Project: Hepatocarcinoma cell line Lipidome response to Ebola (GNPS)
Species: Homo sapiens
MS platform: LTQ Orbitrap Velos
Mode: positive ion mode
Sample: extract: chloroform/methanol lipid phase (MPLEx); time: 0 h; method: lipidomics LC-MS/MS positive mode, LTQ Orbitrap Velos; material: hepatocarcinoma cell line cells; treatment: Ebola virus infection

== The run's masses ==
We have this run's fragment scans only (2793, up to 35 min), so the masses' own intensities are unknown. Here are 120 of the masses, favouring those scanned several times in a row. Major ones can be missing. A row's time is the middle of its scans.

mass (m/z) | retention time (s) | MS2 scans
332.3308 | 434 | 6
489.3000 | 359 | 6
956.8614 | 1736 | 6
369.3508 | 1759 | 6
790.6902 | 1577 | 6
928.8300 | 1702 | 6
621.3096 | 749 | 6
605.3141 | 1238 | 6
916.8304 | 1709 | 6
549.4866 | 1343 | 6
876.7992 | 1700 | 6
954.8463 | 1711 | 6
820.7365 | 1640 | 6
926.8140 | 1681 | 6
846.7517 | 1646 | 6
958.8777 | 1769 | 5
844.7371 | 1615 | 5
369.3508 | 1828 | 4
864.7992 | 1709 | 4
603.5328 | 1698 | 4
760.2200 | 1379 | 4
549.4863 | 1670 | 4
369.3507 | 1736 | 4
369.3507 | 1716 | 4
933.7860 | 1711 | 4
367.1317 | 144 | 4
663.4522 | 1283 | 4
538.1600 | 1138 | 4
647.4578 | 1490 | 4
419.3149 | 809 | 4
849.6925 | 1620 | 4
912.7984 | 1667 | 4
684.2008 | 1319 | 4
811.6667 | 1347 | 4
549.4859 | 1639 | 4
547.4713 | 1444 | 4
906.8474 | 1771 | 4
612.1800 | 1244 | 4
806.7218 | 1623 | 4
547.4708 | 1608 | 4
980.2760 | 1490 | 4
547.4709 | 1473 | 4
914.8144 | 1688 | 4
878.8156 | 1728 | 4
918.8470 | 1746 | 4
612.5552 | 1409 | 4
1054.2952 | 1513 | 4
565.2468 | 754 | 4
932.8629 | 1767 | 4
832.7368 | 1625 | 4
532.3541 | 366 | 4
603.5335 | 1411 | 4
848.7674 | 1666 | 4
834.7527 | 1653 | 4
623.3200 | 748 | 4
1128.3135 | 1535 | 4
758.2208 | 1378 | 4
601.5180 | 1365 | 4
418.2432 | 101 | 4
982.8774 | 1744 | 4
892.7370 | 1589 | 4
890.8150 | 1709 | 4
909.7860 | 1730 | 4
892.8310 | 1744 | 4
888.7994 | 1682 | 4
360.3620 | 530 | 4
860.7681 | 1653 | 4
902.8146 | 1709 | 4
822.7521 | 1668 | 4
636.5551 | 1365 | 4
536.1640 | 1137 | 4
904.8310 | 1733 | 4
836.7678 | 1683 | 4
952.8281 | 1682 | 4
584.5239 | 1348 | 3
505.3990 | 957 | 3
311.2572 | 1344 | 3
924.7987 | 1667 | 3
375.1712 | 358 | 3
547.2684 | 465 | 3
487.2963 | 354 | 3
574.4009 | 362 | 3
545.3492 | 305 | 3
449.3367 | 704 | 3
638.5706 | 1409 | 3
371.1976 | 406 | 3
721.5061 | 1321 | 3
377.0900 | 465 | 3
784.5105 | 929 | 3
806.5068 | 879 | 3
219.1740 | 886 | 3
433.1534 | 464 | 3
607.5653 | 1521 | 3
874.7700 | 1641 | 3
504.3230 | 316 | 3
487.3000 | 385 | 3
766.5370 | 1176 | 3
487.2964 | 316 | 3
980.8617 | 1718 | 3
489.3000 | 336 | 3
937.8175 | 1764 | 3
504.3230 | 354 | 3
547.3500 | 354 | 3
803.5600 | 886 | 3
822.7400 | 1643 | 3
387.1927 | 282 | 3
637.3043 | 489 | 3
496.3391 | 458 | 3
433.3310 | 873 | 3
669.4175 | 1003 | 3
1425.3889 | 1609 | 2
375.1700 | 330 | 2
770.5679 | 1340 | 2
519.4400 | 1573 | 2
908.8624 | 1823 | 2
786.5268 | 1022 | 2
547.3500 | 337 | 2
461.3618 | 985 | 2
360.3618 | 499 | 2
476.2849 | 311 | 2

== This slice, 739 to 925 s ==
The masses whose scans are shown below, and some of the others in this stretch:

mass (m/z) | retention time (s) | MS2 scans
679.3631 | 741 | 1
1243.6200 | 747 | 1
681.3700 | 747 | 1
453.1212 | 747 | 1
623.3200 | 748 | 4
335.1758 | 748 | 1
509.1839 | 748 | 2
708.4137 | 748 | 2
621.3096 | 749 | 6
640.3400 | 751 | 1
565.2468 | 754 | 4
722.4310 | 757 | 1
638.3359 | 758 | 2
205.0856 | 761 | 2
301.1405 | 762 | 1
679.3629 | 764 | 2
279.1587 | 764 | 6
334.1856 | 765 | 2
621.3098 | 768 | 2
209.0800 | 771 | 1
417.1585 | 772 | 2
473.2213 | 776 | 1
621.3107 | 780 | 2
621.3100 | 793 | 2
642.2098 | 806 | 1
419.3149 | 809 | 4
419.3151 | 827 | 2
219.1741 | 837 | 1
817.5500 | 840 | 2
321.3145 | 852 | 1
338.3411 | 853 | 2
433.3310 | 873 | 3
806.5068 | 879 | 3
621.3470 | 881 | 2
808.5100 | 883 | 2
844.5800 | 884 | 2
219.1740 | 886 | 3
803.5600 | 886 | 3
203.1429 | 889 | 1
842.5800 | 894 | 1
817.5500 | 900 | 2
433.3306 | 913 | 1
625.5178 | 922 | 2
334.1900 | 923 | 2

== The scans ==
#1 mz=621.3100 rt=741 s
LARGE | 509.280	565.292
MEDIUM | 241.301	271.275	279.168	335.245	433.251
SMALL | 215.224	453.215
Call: Composition C33H51O7P2+; not identified further. A better scan would help confirm this. Some main peaks are unassigned, so the spectrum may be mixed.

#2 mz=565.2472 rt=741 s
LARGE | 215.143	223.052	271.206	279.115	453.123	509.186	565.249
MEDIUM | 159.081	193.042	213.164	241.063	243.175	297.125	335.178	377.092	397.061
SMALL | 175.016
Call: Best ion formula, uncertain: C29H43O7P2+.
Annotated peaks: 159.081 C11H11O+; 213.164 C16H21+; 215.143 C15H19O+; 223.052 C11H12O3P+; 241.063 C11H14O4P+; 243.175 C17H23O+; 271.206 C19H27O+; 279.115 C15H20O3P+; 297.125 C15H22O4P+; 335.178 C19H28O3P+; 377.092 C15H23O7P2+; 397.061 C17H19O7P2+; 453.123 C21H27O7P2+; 509.186 C25H35O7P2+ (loss of C4H8); 565.249 precursor

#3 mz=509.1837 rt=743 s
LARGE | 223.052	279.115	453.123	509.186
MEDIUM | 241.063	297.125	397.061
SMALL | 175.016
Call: Reads as metal adduct ion.

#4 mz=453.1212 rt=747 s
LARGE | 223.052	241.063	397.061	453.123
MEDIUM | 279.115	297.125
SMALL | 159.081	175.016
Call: Precursor loses C4H8 to 397.061. Ranked ion formulas (unconfirmed): C21H27O7P2+, score 0.34. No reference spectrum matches.

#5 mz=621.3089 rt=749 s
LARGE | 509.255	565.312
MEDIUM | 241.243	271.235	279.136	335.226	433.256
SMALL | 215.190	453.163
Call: Composition C33H51O7P2+; not identified further. A better scan would help confirm this. Some main peaks are unassigned, so the spectrum may be mixed.

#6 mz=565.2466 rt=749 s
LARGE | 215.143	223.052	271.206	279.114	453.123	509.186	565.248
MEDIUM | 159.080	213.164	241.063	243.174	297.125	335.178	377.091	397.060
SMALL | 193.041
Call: Best ion formula, uncertain: C29H43O7P2+.
Annotated peaks: 159.080 C11H11O+; 213.164 C16H21+; 215.143 C15H19O+; 223.052 C11H12O3P+; 241.063 C11H14O4P+; 243.174 C17H23O+; 271.206 C19H27O+; 279.114 C15H20O3P+; 297.125 C15H22O4P+; 335.178 C19H28O3P+; 377.091 C15H23O7P2+; 397.060 C17H19O7P2+; 453.123 C21H27O7P2+; 509.186 C25H35O7P2+ (loss of C4H8); 565.248 precursor

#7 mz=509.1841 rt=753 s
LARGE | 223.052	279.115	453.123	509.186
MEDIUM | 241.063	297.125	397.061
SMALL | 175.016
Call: Reads as metal adduct ion.

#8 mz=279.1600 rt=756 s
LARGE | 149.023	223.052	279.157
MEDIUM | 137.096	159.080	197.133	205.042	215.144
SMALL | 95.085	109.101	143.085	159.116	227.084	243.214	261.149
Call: Composition C16H23O4+; not identified further. Class: Benzene and substituted derivatives.
Annotated peaks: 137.096 C9H13O+; 149.023 C8H5O3+; 159.080 C11H11O+; 197.133 C15H17+; 215.144 C15H19O+ (loss of CH2O2 + H2O); 261.149 C16H21O3+ (loss of H2O); 279.157 precursor

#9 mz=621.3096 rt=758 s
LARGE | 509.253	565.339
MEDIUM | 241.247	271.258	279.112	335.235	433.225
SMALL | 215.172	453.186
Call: Composition C33H51O7P2+; not identified further. A better scan would help confirm this. Some main peaks are unassigned, so the spectrum may be mixed.

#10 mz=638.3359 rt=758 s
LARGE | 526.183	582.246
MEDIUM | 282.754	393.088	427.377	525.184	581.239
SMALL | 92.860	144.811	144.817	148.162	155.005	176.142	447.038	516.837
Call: Best ion formula, uncertain: C33H54NO7P2+. Another ion of the same compound would help confirm this. Some main peaks are unassigned, so the spectrum may be mixed.

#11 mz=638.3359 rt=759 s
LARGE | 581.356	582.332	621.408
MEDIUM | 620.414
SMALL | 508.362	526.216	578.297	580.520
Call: Best ion formula, uncertain: C33H54NO7P2+. Another ion of the same compound would help confirm this. Some main peaks are unassigned, so the spectrum may be mixed.

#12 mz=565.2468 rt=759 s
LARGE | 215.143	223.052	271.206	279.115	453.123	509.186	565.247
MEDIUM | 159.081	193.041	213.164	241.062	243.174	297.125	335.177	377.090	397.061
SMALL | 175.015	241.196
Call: Best ion formula, uncertain: C29H43O7P2+.
Annotated peaks: 159.081 C11H11O+; 175.015 C6H8O4P+; 213.164 C16H21+; 215.143 C15H19O+; 223.052 C11H12O3P+; 241.062 C11H14O4P+; 243.174 C17H23O+; 271.206 C19H27O+; 279.115 C15H20O3P+; 297.125 C15H22O4P+; 335.177 C19H28O3P+; 377.090 C15H23O7P2+; 397.061 C17H19O7P2+; 453.123 C21H27O7P2+; 509.186 C25H35O7P2+ (loss of C4H8); 565.247 precursor

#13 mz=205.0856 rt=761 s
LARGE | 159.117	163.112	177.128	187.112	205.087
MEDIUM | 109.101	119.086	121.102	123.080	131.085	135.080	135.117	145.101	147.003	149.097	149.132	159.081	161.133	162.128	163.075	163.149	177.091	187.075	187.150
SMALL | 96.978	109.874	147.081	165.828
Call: Best ion formula, uncertain: C12H13O3+. A better scan would help confirm this.

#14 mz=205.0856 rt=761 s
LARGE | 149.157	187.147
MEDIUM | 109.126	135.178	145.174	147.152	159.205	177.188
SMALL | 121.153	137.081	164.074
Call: Best ion formula, uncertain: C12H13O3+. A better scan would help confirm this. Some main peaks are unassigned, so the spectrum may be mixed.

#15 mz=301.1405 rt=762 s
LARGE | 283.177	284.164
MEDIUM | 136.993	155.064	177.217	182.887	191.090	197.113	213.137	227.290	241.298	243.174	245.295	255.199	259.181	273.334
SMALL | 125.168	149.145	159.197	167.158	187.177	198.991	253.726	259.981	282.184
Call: Composition C16H22NaO4+; not identified further. Another ion of the same compound would help confirm this. Some main peaks are unassigned, so the spectrum may be mixed.

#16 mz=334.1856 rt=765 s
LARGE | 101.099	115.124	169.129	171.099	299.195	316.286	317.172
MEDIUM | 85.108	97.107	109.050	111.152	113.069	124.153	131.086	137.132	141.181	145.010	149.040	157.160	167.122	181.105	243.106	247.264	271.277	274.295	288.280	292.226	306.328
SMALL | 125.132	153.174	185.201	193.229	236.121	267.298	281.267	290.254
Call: Best ion formula, uncertain: C15H28NO7+. A better scan would help confirm this. Some main peaks are unassigned, so the spectrum may be mixed.

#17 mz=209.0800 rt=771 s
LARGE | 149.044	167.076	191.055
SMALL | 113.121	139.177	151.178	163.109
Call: Best ion formula, uncertain: C11H13O4+. A better scan would help confirm this. Some main peaks are unassigned, so the spectrum may be mixed.

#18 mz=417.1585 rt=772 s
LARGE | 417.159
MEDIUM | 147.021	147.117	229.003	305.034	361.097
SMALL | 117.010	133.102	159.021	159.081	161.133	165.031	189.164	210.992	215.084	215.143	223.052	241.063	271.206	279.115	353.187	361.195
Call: Tentatively CC(C)(C)c1ccc(OP2OCC3(COP(O)OC3)CO2)c(C(C)(C)C)c1 (C19H30O6P2, [M+H]+).
Chance of each structure for C19H30O6P2 [M+H]+: CC(C)(C)c1ccc(OP2OCC3(COP(O)OC3)CO2)c(C(C)(C)C)c1, p=0.58; something else, p=0.42
Annotated peaks: 147.021 C5H8O3P+; 147.117 C11H15+; 159.021 C6H8O3P+; 159.081 C11H11O+; 161.133 C12H17+; 189.164 C14H21+; 210.992 C5H9O5P2+; 215.084 C10H16O3P+; 215.143 C15H19O+; 223.052 C11H12O3P+; 229.003 C5H11O6P2+; 279.115 C15H20O3P+; 305.034 C11H15O6P2+; 361.097 C15H23O6P2+ (loss of C4H8); 417.159 precursor

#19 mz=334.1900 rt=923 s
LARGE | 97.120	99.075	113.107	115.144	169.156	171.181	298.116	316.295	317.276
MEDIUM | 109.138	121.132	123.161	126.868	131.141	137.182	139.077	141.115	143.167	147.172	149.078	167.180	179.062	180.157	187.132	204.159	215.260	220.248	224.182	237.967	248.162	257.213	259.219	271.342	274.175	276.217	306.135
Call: Small ions: 167.180 C12H23+, 113.107 C6H13N2+. Formula: undetermined. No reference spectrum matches.

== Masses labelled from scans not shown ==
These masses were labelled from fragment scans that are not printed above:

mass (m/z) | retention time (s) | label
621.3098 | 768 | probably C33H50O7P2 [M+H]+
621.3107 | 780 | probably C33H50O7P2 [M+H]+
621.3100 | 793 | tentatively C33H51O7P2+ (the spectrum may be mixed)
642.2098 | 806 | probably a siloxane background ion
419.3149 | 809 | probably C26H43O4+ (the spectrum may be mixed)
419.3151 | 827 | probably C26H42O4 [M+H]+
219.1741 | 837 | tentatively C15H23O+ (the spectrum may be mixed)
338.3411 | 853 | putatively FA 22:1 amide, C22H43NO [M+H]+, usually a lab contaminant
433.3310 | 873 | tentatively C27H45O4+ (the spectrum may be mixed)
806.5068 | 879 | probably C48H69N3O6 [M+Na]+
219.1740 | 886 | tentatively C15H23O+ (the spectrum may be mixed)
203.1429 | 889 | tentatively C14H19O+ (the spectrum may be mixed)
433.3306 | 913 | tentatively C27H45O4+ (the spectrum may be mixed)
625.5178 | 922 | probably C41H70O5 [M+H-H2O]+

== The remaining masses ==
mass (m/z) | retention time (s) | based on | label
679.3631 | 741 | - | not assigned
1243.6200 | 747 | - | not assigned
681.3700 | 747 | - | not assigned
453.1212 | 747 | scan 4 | not assigned
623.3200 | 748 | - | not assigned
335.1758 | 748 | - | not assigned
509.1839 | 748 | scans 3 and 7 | probably a metal adduct ion
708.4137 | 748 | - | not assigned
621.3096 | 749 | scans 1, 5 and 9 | probably C33H51O7P2+ (the spectrum may be mixed)
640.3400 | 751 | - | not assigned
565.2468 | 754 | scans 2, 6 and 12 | tentatively C29H43O7P2+
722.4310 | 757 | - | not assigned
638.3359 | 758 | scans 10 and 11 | tentatively C33H54NO7P2+ (the spectrum may be mixed)
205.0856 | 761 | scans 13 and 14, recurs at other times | tentatively C12H13O3+ (perhaps background, or a peak's tail)
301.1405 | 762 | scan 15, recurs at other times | probably C16H22NaO4+ (the spectrum may be mixed) (perhaps background, or a peak's tail)
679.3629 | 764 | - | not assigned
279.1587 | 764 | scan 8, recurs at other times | C16H23O4+ (perhaps background, or a peak's tail)
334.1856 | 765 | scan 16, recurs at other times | tentatively C15H28NO7+ (the spectrum may be mixed) (perhaps background, or a peak's tail)
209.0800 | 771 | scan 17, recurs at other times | tentatively C11H13O4+ (the spectrum may be mixed) (perhaps background, or a peak's tail)
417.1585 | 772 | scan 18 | tentatively CC(C)(C)c1ccc(OP2OCC3(COP(O)OC3)CO2)c(C(C)(C)C)c1, C19H30O6P2 [M+H]+, usually a lab contaminant
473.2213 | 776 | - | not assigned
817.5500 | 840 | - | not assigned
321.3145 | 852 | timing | probably [M+H-NH3]+ of the molecule that gives 338.3411 (putatively FA 22:1 amide), usually a lab contaminant
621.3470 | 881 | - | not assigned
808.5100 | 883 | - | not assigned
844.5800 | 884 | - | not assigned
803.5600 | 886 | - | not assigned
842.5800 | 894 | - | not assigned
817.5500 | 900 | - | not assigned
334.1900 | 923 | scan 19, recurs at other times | not assigned (perhaps background, or a peak's tail)

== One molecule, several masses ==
- At 853 s, 2 masses probably come from one molecule, putatively FA 22:1 amide (C22H43NO), usually a lab contaminant: 338.3411 [M+H]+ and 321.3145 [M+H-NH3]+.